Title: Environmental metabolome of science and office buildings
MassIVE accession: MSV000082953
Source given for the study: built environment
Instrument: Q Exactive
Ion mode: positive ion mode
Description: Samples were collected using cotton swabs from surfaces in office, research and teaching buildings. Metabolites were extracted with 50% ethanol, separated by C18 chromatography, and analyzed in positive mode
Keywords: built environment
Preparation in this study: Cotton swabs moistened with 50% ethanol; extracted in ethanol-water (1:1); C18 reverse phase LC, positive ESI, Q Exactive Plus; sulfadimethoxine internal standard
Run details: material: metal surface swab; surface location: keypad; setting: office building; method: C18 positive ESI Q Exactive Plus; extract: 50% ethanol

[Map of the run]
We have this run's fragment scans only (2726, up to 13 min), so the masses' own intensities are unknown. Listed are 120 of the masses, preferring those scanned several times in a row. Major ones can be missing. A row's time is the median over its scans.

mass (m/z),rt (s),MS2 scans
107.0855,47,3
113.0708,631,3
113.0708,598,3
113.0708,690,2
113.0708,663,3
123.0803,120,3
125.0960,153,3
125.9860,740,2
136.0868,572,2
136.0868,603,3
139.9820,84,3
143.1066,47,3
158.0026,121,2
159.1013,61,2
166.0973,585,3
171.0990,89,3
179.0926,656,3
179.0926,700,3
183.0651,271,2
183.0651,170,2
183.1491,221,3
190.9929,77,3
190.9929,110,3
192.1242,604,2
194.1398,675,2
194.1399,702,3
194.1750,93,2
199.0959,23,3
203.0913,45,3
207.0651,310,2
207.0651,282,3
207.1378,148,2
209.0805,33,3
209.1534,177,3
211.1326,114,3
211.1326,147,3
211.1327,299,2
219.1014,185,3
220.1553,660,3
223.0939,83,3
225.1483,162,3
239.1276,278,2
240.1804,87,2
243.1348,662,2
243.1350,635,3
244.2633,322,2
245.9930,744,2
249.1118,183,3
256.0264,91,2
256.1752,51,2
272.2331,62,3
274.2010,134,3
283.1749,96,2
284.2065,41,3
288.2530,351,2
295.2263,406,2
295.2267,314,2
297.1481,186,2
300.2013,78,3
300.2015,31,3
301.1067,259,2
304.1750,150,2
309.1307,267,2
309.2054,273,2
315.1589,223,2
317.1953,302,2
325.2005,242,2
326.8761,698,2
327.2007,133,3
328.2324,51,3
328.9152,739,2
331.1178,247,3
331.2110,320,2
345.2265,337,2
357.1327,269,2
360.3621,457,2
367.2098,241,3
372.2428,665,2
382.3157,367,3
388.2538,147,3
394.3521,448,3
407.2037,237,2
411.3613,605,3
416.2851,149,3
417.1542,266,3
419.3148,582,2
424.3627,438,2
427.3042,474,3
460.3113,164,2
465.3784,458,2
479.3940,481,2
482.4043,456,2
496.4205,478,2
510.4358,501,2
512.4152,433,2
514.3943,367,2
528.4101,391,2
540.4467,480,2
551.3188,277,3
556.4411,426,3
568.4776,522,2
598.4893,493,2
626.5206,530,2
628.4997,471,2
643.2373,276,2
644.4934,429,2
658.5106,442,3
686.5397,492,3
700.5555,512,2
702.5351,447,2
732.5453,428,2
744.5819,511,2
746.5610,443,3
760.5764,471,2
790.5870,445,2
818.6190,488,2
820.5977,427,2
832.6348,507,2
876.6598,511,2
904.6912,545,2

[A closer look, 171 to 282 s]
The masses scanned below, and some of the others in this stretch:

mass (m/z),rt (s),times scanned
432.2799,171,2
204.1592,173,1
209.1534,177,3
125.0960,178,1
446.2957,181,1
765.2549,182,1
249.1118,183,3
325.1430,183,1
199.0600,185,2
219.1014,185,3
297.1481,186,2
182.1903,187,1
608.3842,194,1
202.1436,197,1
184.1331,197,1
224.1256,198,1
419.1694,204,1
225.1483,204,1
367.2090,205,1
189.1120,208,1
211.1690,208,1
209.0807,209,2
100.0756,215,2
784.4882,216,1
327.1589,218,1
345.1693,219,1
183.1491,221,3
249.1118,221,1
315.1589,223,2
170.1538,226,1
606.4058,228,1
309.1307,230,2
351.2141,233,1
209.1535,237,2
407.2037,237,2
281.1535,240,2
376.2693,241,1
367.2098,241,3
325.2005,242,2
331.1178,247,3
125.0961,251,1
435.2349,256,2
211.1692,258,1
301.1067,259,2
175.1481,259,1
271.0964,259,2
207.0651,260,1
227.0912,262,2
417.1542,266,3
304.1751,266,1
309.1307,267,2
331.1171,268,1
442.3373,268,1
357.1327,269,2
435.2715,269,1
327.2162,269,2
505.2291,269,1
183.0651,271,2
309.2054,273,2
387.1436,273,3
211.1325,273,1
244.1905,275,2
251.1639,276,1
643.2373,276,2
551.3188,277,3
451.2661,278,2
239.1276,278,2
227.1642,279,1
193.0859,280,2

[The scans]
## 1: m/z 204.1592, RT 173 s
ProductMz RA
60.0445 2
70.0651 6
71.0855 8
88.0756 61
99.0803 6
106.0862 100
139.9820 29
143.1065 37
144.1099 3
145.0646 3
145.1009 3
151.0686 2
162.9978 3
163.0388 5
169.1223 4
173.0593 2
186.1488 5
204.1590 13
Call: [M+H]+ of C10H21NO3, probably N,N-bis(2-hydroxyethyl)hexanamide, CCCCCC(=O)N(CCO)CCO. Class: Fatty Acyls.
Ranked candidates for C10H21NO3 [M+H]+:
  N,N-bis(2-hydroxyethyl)hexanamide, CCCCCC(=O)N(CCO)CCO (0.71)
  not listed (0.29)
Fragment ions:
  70.0651 = C4H8N+
  71.0855 = C5H11+ (piece *CCCCC)
  88.0756 = C4H10NO+
  99.0803 = C6H11O+ (piece *C(=O)CCCCC)
  106.0862 = C4H12NO2+ (piece *N(CCO)CCO)
  143.1065 = C8H15O2+ (loss of C2H7NO)
  186.1488 = C10H20NO2+ (loss of H2O)
  204.1590 = precursor

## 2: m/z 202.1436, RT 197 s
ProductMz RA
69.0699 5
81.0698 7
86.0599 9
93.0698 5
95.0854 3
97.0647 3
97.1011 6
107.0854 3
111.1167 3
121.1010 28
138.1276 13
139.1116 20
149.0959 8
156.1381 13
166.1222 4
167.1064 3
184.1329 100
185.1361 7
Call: [M+H]+ of C10H19NO3; best candidate, uncertain: 10-amino-10-oxodecanoic acid, NC(=O)CCCCCCCCC(=O)O.
Ranked candidates for C10H19NO3 [M+H]+:
  10-amino-10-oxodecanoic acid, NC(=O)CCCCCCCCC(=O)O (0.61)
  8-amino-3,6-dimethyl-8-oxooctanoic acid, CC(CCC(C)CC(=O)O)CC(N)=O (0.08)
  not listed (0.31)
Fragment ions:
  69.0699 = C5H9+
  81.0698 = C6H9+
  86.0599 = C4H8NO+
  93.0698 = C7H9+
  97.1011 = C7H13+
  121.1010 = C9H13+
  138.1276 = C9H16N+ (loss of CH2O2 + H2O)
  139.1116 = C9H15O+ (loss of CH5NO2)
  149.0959 = C10H13O+ (loss of 2 H2O + NH3)
  156.1381 = C9H18NO+ (loss of CH2O2)
  166.1222 = C10H16NO+ (loss of 2 H2O)
  184.1329 = C10H18NO2+ (loss of H2O)

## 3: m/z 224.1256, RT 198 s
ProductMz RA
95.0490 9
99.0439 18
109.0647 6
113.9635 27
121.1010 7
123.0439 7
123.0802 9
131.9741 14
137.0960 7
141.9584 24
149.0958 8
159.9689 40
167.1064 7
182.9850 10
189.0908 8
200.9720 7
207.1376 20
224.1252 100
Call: Comes out with scan 2, and together they fit one molecule, C10H19NO3, as [M+H]+ there and [M+Na]+ here. So this ion is probably C10H19NNaO3+.

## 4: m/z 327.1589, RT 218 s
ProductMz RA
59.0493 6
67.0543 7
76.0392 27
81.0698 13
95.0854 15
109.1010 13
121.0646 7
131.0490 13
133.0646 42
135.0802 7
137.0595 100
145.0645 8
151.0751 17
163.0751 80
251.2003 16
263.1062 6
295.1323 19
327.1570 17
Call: Ion formula C20H23O4+; adduct and structure open.
Fragment ions:
  59.0493 = C3H7O+
  67.0543 = C5H7+
  81.0698 = C6H9+
  95.0854 = C7H11+
  109.1010 = C8H13+
  121.0646 = C8H9O+
  131.0490 = C9H7O+
  133.0646 = C9H9O+
  135.0802 = C9H11O+
  137.0595 = C8H9O2+
  145.0645 = C10H9O+
  151.0751 = C9H11O2+
  163.0751 = C10H11O2+
  263.1062 = C18H15O2+
  295.1323 = C19H19O3+ (loss of CH4O)
  327.1570 = precursor

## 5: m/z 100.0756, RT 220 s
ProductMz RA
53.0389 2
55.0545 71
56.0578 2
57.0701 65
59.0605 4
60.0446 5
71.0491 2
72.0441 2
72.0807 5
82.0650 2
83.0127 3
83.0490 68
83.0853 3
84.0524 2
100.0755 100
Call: Ion formula C5H10NO+; adduct and structure open.
Fragment ions:
  55.0545 = C4H7+ (loss of CH3NO)
  57.0701 = C4H9+ (loss of HNCO)
  60.0446 = C2H6NO+ (loss of C3H4)
  72.0807 = C4H10N+ (loss of CO)
  83.0490 = C5H7O+ (loss of NH3)
  100.0755 = precursor

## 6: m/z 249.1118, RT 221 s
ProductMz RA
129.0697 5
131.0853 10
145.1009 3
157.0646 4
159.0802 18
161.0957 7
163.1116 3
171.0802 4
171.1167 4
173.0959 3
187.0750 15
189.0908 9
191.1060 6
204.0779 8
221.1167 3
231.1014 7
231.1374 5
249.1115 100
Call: Ion formula C14H17O4+; adduct and structure open.
Fragment ions:
  129.0697 = C10H9+
  131.0853 = C10H11+
  145.1009 = C11H13+
  157.0646 = C11H9O+ (loss of C3H8O3)
  159.0802 = C11H11O+ (loss of C3H6O3)
  161.0957 = C11H13O+ (loss of C3H4O3)
  163.1116 = C11H15O+ (loss of C3H2O3)
  171.0802 = C12H11O+ (loss of C2H6O3)
  171.1167 = C13H15+ (loss of CH2O4)
  173.0959 = C12H13O+ (loss of C2H4O3)
  187.0750 = C12H11O2+ (loss of C2H6O2)
  189.0908 = C12H13O2+ (loss of C2H4O2)
  191.1060 = C12H15O2+ (loss of C2H2O2)
  204.0779 = C12H12O3+•
  221.1167 = C13H17O3+ (loss of CO)
  231.1014 = C14H15O3+ (loss of H2O)
  249.1115 = precursor

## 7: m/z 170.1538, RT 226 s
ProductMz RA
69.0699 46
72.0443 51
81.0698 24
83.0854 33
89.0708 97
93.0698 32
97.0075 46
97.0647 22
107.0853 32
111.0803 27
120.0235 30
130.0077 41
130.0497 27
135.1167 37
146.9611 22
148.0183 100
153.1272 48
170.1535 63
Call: Likely formula C10H19NO ([M+H]+, ion C10H20NO+).
Fragment ions:
  69.0699 = C5H9+
  72.0443 = C3H6NO+ (loss of C7H14)
  81.0698 = C6H9+ (loss of C4H11NO)
  83.0854 = C6H11+ (loss of C4H9NO)
  93.0698 = C7H9+
  97.0647 = C6H9O+ (loss of C4H11N)
  107.0853 = C8H11+
  111.0803 = C7H11O+ (loss of C3H9N)
  135.1167 = C10H15+ (loss of H2O + NH3)
  153.1272 = C10H17O+ (loss of NH3)
  170.1535 = precursor

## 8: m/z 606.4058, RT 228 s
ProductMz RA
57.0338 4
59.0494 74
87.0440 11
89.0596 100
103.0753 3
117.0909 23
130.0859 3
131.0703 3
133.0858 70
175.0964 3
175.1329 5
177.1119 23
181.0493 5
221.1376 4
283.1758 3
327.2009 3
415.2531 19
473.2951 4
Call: Likely formula C27H56O13 ([M+NH4]+, ion C27H60NO13+).
Ranked candidates for C27H56O13 [M+NH4]+:
  CCOCCOCCOCCOCCOCCOCCOCCOCCOCCOCCOCCOCCOC (0.07)
  CCCOCCOCCOCCOCCOCCOCCOCCOCCOCCOCCOCCOCCO (0.05)
  not listed (0.88)
Fragment ions:
  59.0494 = C3H7O+
  87.0440 = C4H7O2+
  89.0596 = C4H9O2+
  117.0909 = C6H13O2+
  133.0858 = C6H13O3+
  175.1329 = C9H19O3+
  177.1119 = C8H17O4+
  181.0493 = C9H9O4+
  415.2531 = C18H39O10+

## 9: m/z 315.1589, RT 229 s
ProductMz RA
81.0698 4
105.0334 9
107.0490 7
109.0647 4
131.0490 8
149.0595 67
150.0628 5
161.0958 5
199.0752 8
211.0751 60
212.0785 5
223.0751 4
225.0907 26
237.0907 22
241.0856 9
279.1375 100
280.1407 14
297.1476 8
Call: Ion formula C19H23O4+; adduct and structure open.
Fragment ions:
  81.0698 = C6H9+
  105.0334 = C7H5O+
  107.0490 = C7H7O+
  109.0647 = C7H9O+
  131.0490 = C9H7O+
  149.0595 = C9H9O2+
  161.0958 = C11H13O+
  199.0752 = C13H11O2+
  211.0751 = C14H11O2+
  225.0907 = C15H13O2+ (loss of C4H10O2)
  237.0907 = C16H13O2+
  241.0856 = C15H13O3+ (loss of C4H10O)
  279.1375 = C19H19O2+ (loss of 2 H2O)
  297.1476 = C19H21O3+ (loss of H2O)

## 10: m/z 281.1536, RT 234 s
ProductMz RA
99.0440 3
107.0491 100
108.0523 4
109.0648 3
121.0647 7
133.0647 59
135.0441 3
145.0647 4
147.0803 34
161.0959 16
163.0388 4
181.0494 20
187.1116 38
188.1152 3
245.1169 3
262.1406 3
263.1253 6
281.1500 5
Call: Ion formula C19H21O2+; adduct and structure open.
Fragment ions:
  107.0491 = C7H7O+
  121.0647 = C8H9O+
  133.0647 = C9H9O+
  147.0803 = C10H11O+
  161.0959 = C11H13O+
  187.1116 = C13H15O+ (loss of C6H6O)
  281.1500 = precursor

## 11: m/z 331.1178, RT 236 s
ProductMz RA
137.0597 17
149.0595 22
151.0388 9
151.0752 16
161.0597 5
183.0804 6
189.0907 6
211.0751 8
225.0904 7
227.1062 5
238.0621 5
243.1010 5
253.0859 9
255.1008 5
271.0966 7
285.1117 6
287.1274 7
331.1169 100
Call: Ion formula C18H19O6+; adduct and structure open.
Fragment ions:
  137.0597 = C8H9O2+
  149.0595 = C9H9O2+
  151.0388 = C8H7O3+
  151.0752 = C9H11O2+
  161.0597 = C10H9O2+
  183.0804 = C13H11O+
  189.0907 = C12H13O2+
  211.0751 = C14H11O2+
  225.0904 = C15H13O2+
  227.1062 = C15H15O2+
  238.0621 = C15H10O3+•
  243.1010 = C15H15O3+ (loss of C3H4O3)
  253.0859 = C16H13O3+ (loss of C2H6O3)
  255.1008 = C16H15O3+ (loss of C2H4O3)
  271.0966 = C16H15O4+ (loss of C2H4O2)
  285.1117 = C17H17O4+ (loss of CH2O2)
  287.1274 = C17H19O4+ (loss of CO2)
  331.1169 = precursor

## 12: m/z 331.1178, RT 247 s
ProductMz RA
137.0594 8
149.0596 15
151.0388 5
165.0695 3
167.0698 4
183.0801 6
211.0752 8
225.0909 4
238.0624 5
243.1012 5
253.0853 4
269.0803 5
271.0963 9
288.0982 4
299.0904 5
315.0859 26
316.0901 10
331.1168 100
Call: Likely formula C18H18O6 ([M+H]+, ion C18H19O6+).
Fragment ions:
  137.0594 = C8H9O2+
  149.0596 = C9H9O2+
  151.0388 = C8H7O3+
  165.0695 = C13H9+
  167.0698 = C9H11O3+
  183.0801 = C13H11O+
  211.0752 = C14H11O2+
  225.0909 = C15H13O2+
  238.0624 = C15H10O3+•
  243.1012 = C15H15O3+ (loss of C3H4O3)
  253.0853 = C16H13O3+ (loss of C2H6O3)
  269.0803 = C16H13O4+ (loss of C2H6O2)
  271.0963 = C16H15O4+ (loss of C2H4O2)
  288.0982 = C16H16O5+•
  299.0904 = C17H15O5+ (loss of CH4O)
  315.0859 = C17H15O6+ (loss of CH4)
  331.1168 = precursor

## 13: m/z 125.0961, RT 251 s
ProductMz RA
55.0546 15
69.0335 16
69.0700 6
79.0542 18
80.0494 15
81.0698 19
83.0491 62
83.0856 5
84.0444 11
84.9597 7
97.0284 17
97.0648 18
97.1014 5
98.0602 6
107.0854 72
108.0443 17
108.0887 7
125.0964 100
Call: Ion formula C8H13O+; adduct and structure open.
Fragment ions:
  55.0546 = C4H7+ (loss of C4H6O)
  69.0335 = C4H5O+ (loss of C4H8)
  69.0700 = C5H9+ (loss of C3H4O)
  79.0542 = C6H7+ (loss of C2H6O)
  81.0698 = C6H9+ (loss of C2H4O)
  83.0491 = C5H7O+ (loss of C3H6)
  83.0856 = C6H11+ (loss of C2H2O)
  97.0648 = C6H9O+ (loss of C2H4)
  97.1014 = C7H13+ (loss of CO)
  107.0854 = C8H11+ (loss of H2O)
  125.0964 = precursor

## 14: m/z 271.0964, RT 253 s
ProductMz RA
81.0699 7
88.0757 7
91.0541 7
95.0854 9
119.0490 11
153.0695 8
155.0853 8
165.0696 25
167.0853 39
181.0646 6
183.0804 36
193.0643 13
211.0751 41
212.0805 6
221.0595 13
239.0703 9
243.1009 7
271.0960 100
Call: Ion formula C16H15O4+; adduct and structure open. Class: Stilbenes.
Fragment ions:
  81.0699 = C6H9+
  91.0541 = C7H7+
  119.0490 = C8H7O+
  153.0695 = C12H9+
  155.0853 = C12H11+
  165.0696 = C13H9+
  167.0853 = C13H11+
  181.0646 = C13H9O+ (loss of C3H6O3)
  183.0804 = C13H11O+ (loss of C3H4O3)
  193.0643 = C14H9O+ (loss of C2H6O3)
  211.0751 = C14H11O2+ (loss of C2H4O2)
  221.0595 = C15H9O2+
  239.0703 = C15H11O3+ (loss of CH4O)
  243.1009 = C15H15O3+ (loss of CO)
  271.0960 = precursor

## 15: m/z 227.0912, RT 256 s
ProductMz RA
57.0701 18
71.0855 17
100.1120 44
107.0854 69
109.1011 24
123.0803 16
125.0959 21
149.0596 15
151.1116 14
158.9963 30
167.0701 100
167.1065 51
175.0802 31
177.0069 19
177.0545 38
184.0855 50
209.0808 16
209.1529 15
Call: Ion formula C11H15O5+; adduct and structure open.
Fragment ions:
  57.0701 = C4H9+
  71.0855 = C5H11+
  107.0854 = C8H11+
  109.1011 = C8H13+
  123.0803 = C8H11O+
  125.0959 = C8H13O+
  149.0596 = C9H9O2+ (loss of C2H6O3)
  167.0701 = C9H11O3+ (loss of C2H4O2)
  177.0545 = C10H9O3+
  209.0808 = C11H13O4+ (loss of H2O)

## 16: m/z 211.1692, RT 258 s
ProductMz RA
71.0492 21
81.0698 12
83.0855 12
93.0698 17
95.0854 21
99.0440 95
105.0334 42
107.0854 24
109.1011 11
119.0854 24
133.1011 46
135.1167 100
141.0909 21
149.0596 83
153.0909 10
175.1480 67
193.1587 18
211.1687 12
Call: Likely formula C13H22O2 ([M+H]+, ion C13H23O2+).
Fragment ions:
  71.0492 = C4H7O+
  81.0698 = C6H9+
  83.0855 = C6H11+
  93.0698 = C7H9+
  95.0854 = C7H11+
  99.0440 = C5H7O2+
  107.0854 = C8H11+
  109.1011 = C8H13+
  133.1011 = C10H13+
  135.1167 = C10H15+ (loss of C3H8O2)
  141.0909 = C8H13O2+ (loss of C5H10)
  153.0909 = C9H13O2+ (loss of C4H10)
  175.1480 = C13H19+ (loss of 2 H2O)
  193.1587 = C13H21O+ (loss of H2O)
  211.1687 = precursor

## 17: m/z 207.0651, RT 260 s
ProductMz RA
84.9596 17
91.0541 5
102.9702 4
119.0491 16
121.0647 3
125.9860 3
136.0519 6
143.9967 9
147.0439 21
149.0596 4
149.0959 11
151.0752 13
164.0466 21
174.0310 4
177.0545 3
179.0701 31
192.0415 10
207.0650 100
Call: Ion formula C11H11O4+; adduct and structure open.
Fragment ions:
  91.0541 = C7H7+
  119.0491 = C8H7O+ (loss of C3H4O3)
  121.0647 = C8H9O+ (loss of C3H2O3)
  136.0519 = C8H8O2+•
  147.0439 = C9H7O2+ (loss of C2H4O2)
  149.0596 = C9H9O2+ (loss of C2H2O2)
  151.0752 = C9H11O2+ (loss of C2O2)
  164.0466 = C9H8O3+•
  174.0310 = C10H6O3+•
  177.0545 = C10H9O3+ (loss of CH2O)
  179.0701 = C10H11O3+ (loss of CO)
  192.0415 = C10H8O4+•
  207.0650 = precursor

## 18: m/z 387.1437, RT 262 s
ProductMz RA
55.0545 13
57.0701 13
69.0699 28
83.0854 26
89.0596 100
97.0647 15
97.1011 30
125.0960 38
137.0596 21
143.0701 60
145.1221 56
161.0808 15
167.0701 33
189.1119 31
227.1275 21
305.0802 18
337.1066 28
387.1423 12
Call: Tentative composition C21H23O7+.
Fragment ions:
  55.0545 = C4H7+
  57.0701 = C4H9+
  69.0699 = C5H9+
  83.0854 = C6H11+
  89.0596 = C4H9O2+
  97.0647 = C6H9O+
  97.1011 = C7H13+
  125.0960 = C8H13O+
  137.0596 = C8H9O2+
  143.0701 = C7H11O3+
  161.0808 = C7H13O4+
  167.0701 = C9H11O3+
  189.1119 = C9H17O4+
  305.0802 = C19H13O4+
  337.1066 = C20H17O5+
  387.1423 = precursor

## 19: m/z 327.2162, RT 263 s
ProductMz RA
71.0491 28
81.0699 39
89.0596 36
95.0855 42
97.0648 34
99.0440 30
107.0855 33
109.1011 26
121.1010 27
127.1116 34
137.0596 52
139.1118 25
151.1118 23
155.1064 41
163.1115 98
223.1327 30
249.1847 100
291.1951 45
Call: Ion formula C18H31O5+; adduct and structure open.
Fragment ions:
  71.0491 = C4H7O+
  81.0699 = C6H9+
  95.0855 = C7H11+
  97.0648 = C6H9O+
  99.0440 = C5H7O2+
  107.0855 = C8H11+
  109.1011 = C8H13+
  121.1010 = C9H13+
  127.1116 = C8H15O+
  137.0596 = C8H9O2+
  139.1118 = C9H15O+
  151.1118 = C10H15O+
  155.1064 = C9H15O2+
  163.1115 = C11H15O+
  223.1327 = C13H19O3+
  249.1847 = C16H25O2+ (loss of C2H6O3)
  291.1951 = C18H27O3+ (loss of 2 H2O)

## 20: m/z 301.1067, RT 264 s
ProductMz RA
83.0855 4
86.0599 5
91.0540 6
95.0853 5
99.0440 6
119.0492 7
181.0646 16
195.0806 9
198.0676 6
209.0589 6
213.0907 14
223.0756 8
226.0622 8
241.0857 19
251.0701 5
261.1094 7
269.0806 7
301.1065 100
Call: Likely formula C17H16O5 ([M+H]+, ion C17H17O5+).
Fragment ions:
  83.0855 = C6H11+
  91.0540 = C7H7+
  95.0853 = C7H11+
  99.0440 = C5H7O2+
  119.0492 = C8H7O+
  181.0646 = C13H9O+
  195.0806 = C14H11O+
  198.0676 = C13H10O2+•
  209.0589 = C14H9O2+ (loss of C3H8O3)
  213.0907 = C14H13O2+ (loss of C3H4O3)
  223.0756 = C15H11O2+ (loss of C2H6O3)
  226.0622 = C14H10O3+•
  241.0857 = C15H13O3+ (loss of C2H4O2)
  251.0701 = C16H11O3+
  269.0806 = C16H13O4+ (loss of CH4O)
  301.1065 = precursor

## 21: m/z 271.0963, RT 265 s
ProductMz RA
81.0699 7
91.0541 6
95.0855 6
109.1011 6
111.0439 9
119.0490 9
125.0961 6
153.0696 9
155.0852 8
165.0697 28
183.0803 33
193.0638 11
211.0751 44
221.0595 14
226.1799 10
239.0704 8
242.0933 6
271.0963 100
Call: Ion formula C16H15O4+; adduct and structure open. May be an in-source fragment.
Fragment ions:
  81.0699 = C6H9+
  91.0541 = C7H7+
  111.0439 = C6H7O2+
  119.0490 = C8H7O+
  153.0696 = C12H9+
  155.0852 = C12H11+
  165.0697 = C13H9+
  183.0803 = C13H11O+ (loss of C3H4O3)
  193.0638 = C14H9O+ (loss of C2H6O3)
  211.0751 = C14H11O2+ (loss of C2H4O2)
  221.0595 = C15H9O2+
  239.0704 = C15H11O3+ (loss of CH4O)
  242.0933 = C15H14O3+•
  271.0963 = precursor

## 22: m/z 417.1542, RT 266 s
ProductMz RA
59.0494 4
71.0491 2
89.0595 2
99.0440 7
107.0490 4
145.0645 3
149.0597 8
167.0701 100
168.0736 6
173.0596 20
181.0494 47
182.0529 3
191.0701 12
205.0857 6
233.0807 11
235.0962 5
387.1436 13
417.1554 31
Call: Ion formula C22H25O8+; adduct and structure open.
Fragment ions:
  59.0494 = C3H7O+
  99.0440 = C5H7O2+
  149.0597 = C9H9O2+
  167.0701 = C9H11O3+
  173.0596 = C11H9O2+
  181.0494 = C9H9O4+
  191.0701 = C11H11O3+
  205.0857 = C12H13O3+
  233.0807 = C13H13O4+
  235.0962 = C13H15O4+
  387.1436 = C21H23O7+ (loss of CH2O)
  417.1554 = precursor

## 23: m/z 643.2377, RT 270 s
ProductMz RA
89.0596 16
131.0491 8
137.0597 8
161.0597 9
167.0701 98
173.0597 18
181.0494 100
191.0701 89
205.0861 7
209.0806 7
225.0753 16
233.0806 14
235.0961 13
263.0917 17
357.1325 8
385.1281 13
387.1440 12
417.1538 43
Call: Likely formula C33H38O13 ([M+H]+, ion C33H39O13+). Class: Furanoid lignans.
Fragment ions:
  89.0596 = C4H9O2+
  131.0491 = C9H7O+
  137.0597 = C8H9O2+
  161.0597 = C10H9O2+
  167.0701 = C9H11O3+
  173.0597 = C11H9O2+
  181.0494 = C9H9O4+
  191.0701 = C11H11O3+
  205.0861 = C12H13O3+
  209.0806 = C11H13O4+
  225.0753 = C11H13O5+
  233.0806 = C13H13O4+
  235.0961 = C13H15O4+
  263.0917 = C14H15O5+
  357.1325 = C20H21O6+
  385.1281 = C21H21O7+
  387.1440 = C21H23O7+
  417.1538 = C22H25O8+

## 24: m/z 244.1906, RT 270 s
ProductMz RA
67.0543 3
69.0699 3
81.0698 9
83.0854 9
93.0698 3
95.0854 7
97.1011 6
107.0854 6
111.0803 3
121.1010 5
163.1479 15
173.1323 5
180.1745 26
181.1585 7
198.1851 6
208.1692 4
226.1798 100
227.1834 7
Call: Likely formula C13H25NO3 ([M+H]+, ion C13H26NO3+).
Ranked candidates for C13H25NO3 [M+H]+:
  13-amino-13-oxotridecanoic acid, NC(=O)CCCCCCCCCCCC(=O)O (in silico) (0.21)
  not listed (0.79)
Fragment ions:
  81.0698 = C6H9+
  83.0854 = C6H11+
  95.0854 = C7H11+
  97.1011 = C7H13+
  107.0854 = C8H11+
  121.1010 = C9H13+
  163.1479 = C12H19+
  173.1323 = C13H17+
  180.1745 = C12H22N+ (loss of CH2O2 + H2O)
  181.1585 = C12H21O+ (loss of CH5NO2)
  198.1851 = C12H24NO+ (loss of CH2O2)
  208.1692 = C13H22NO+ (loss of 2 H2O)
  226.1798 = C13H24NO2+ (loss of H2O)

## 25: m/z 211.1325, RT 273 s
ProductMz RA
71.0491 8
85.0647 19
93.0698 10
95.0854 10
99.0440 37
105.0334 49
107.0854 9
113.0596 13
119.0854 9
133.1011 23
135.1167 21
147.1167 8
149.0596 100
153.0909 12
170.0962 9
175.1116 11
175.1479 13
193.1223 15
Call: Ion formula C12H19O3+; adduct and structure open.
Fragment ions:
  71.0491 = C4H7O+
  85.0647 = C5H9O+
  93.0698 = C7H9+
  95.0854 = C7H11+
  99.0440 = C5H7O2+
  105.0334 = C7H5O+
  107.0854 = C8H11+
  113.0596 = C6H9O2+ (loss of C6H10O)
  119.0854 = C9H11+ (loss of C3H8O3)
  133.1011 = C10H13+ (loss of C2H6O3)
  135.1167 = C10H15+ (loss of C2H4O3)
  147.1167 = C11H15+ (loss of CH2O2 + H2O)
  149.0596 = C9H9O2+
  153.0909 = C9H13O2+ (loss of C3H6O)
  175.1116 = C12H15O+ (loss of 2 H2O)
  193.1223 = C12H17O2+ (loss of H2O)

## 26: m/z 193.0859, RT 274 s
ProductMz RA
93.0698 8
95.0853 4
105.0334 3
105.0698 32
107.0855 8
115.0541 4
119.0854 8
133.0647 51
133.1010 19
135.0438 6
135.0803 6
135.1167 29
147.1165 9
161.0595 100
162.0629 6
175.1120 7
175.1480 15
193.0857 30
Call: Ion formula C11H13O3+; adduct and structure open.
Fragment ions:
  93.0698 = C7H9+
  105.0698 = C8H9+ (loss of C3H4O3)
  107.0855 = C8H11+ (loss of C3H2O3)
  119.0854 = C9H11+ (loss of C2H2O3)
  133.0647 = C9H9O+ (loss of C2H4O2)
  135.0438 = C8H7O2+ (loss of C3H6O)
  135.0803 = C9H11O+ (loss of C2H2O2)
  161.0595 = C10H9O2+ (loss of CH4O)
  193.0857 = precursor

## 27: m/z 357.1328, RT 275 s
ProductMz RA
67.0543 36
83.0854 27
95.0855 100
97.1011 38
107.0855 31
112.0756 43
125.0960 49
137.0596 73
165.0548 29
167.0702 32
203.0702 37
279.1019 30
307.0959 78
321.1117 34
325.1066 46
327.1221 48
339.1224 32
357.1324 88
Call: Ion formula C20H21O6+; adduct and structure open.
Ranked candidates for C20H20O6 [M+H]+:
  Balanophonin, COc1cc(C2Oc3c(OC)cc(C=CC=O)cc3C2CO)ccc1O (0.10)
  not listed (0.90)
Fragment ions:
  67.0543 = C5H7+
  83.0854 = C6H11+
  95.0855 = C7H11+
  97.1011 = C7H13+
  107.0855 = C8H11+
  125.0960 = C8H13O+
  137.0596 = C8H9O2+
  165.0548 = C9H9O3+
  167.0702 = C9H11O3+
  203.0702 = C12H11O3+
  279.1019 = C18H15O3+ (loss of C2H6O3)
  307.0959 = C19H15O4+
  321.1117 = C20H17O4+ (loss of 2 H2O)
  325.1066 = C19H17O5+ (loss of CH4O)
  327.1221 = C19H19O5+ (loss of CH2O)
  339.1224 = C20H19O5+ (loss of H2O)
  357.1324 = precursor

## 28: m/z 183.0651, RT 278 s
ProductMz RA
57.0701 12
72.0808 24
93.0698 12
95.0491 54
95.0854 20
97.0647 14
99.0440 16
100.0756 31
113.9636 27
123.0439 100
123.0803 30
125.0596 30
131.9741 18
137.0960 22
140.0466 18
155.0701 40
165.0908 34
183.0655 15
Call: Likely formula C9H10O4 ([M+H]+, ion C9H11O4+).
Ranked candidates for C9H10O4 [M+H]+:
  Syringaldehyde, COc1cc(C=O)cc(OC)c1O (0.26)
  methyl 3,9-dioxatricyclo[6.1.0.02,4]non-6-ene-4-carboxylate, COC(=O)C12CC=CC3OC3C1O2 (0.05)
  not listed (0.69)
Fragment ions:
  93.0698 = C7H9+ (loss of C2H2O4)
  95.0491 = C6H7O+ (loss of C3H4O3)
  95.0854 = C7H11+ (loss of C2O4)
  97.0647 = C6H9O+ (loss of C3H2O3)
  99.0440 = C5H7O2+ (loss of C4H4O2)
  123.0439 = C7H7O2+ (loss of C2H4O2)
  125.0596 = C7H9O2+ (loss of C2H2O2)
  140.0466 = C7H8O3+•
  155.0701 = C8H11O3+ (loss of CO)
  183.0655 = precursor

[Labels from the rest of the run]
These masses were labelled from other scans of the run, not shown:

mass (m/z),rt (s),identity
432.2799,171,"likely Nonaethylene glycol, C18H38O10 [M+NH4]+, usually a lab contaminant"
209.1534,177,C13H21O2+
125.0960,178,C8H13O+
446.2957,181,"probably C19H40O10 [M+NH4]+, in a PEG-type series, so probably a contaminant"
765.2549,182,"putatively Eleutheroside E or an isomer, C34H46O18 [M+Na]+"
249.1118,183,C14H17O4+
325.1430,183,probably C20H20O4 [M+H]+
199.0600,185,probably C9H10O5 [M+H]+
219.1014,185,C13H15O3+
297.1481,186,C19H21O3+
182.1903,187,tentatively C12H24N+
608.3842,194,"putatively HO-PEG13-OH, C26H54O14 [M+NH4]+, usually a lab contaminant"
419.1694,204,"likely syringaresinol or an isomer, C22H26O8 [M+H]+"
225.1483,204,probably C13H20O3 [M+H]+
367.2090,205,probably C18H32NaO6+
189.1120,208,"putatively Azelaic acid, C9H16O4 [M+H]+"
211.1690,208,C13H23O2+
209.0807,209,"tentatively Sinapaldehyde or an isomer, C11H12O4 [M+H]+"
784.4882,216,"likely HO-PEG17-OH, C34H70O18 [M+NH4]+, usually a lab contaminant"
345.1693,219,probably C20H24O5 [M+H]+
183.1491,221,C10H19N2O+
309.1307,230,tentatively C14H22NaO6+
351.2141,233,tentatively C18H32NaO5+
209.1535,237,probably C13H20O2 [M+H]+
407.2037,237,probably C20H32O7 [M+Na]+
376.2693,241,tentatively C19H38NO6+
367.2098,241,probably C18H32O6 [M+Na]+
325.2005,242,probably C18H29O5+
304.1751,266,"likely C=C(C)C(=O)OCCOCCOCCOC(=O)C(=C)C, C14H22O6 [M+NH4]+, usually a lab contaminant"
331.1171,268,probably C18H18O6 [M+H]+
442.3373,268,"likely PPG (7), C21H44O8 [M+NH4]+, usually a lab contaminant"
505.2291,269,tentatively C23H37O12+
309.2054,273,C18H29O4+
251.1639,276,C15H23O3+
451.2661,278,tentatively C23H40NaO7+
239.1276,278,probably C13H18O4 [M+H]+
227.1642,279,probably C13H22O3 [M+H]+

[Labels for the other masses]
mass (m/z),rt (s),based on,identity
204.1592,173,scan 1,"likely N,N-bis(2-hydroxyethyl)hexanamide, C10H21NO3 [M+H]+, usually a lab contaminant"
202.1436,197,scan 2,"tentatively 10-amino-10-oxodecanoic acid, C10H19NO3 [M+H]+"
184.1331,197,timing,probably [M+H-H2O]+ of the molecule that gives 202.1436 (tentatively 10-amino-10-oxodecanoic acid)
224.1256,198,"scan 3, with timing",probably [M+Na]+ of the molecule that gives 202.1436 (tentatively 10-amino-10-oxodecanoic acid)
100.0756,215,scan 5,C5H10NO+
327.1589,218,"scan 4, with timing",probably [M+H-H2O]+ of the molecule that gives 345.1693 (C20H24O5)
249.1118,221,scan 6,C14H17O4+
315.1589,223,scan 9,C19H23O4+
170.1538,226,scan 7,probably C10H19NO [M+H]+
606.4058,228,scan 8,probably C27H56O13 [M+NH4]+
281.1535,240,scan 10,C19H21O2+
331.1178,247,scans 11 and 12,probably C18H18O6 [M+H]+
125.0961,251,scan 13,C8H13O+
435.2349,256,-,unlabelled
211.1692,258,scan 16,probably C13H22O2 [M+H]+
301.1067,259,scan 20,probably C17H16O5 [M+H]+
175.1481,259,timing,probably [M+H-2H2O]+ of the molecule that gives 211.1692 (C13H22O2)
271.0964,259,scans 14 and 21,C16H15O4+
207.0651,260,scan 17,C11H11O4+
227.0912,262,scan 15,C11H15O5+
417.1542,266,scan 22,C22H25O8+
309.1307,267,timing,"probably [M+Na]+ of the molecule that gives 304.1751 (likely C=C(C)C(=O)OCCOCCOCCOC(=O)C(=C)C), usually a lab contaminant"
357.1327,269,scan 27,C20H21O6+
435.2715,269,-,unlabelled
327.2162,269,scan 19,C18H31O5+
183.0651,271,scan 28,probably C9H10O4 [M+H]+
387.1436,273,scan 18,tentatively C21H23O7+
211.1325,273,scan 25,C12H19O3+
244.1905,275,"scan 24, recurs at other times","probably C13H25NO3 [M+H]+ (perhaps background, or a peak's tail)"
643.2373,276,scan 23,probably C33H38O13 [M+H]+
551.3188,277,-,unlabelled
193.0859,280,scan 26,C11H13O3+

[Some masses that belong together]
- At 197 s, 3 masses probably come from one molecule, tentatively 10-amino-10-oxodecanoic acid (C10H19NO3): 202.1436 [M+H]+, 224.1256 [M+Na]+ and 184.1331 [M+H-H2O]+.
- At 219 s, 2 masses probably come from one molecule, C20H24O5: 345.1693 [M+H]+ and 327.1589 [M+H-H2O]+.
- At 258 s, 2 masses probably come from one molecule, C13H22O2: 211.1692 [M+H]+ and 175.1481 [M+H-2H2O]+.
- At 266 s, 2 masses probably come from one molecule, likely C=C(C)C(=O)OCCOCCOCCOC(=O)C(=C)C (C14H22O6), usually a lab contaminant: 304.1751 [M+NH4]+ and 309.1307 [M+Na]+.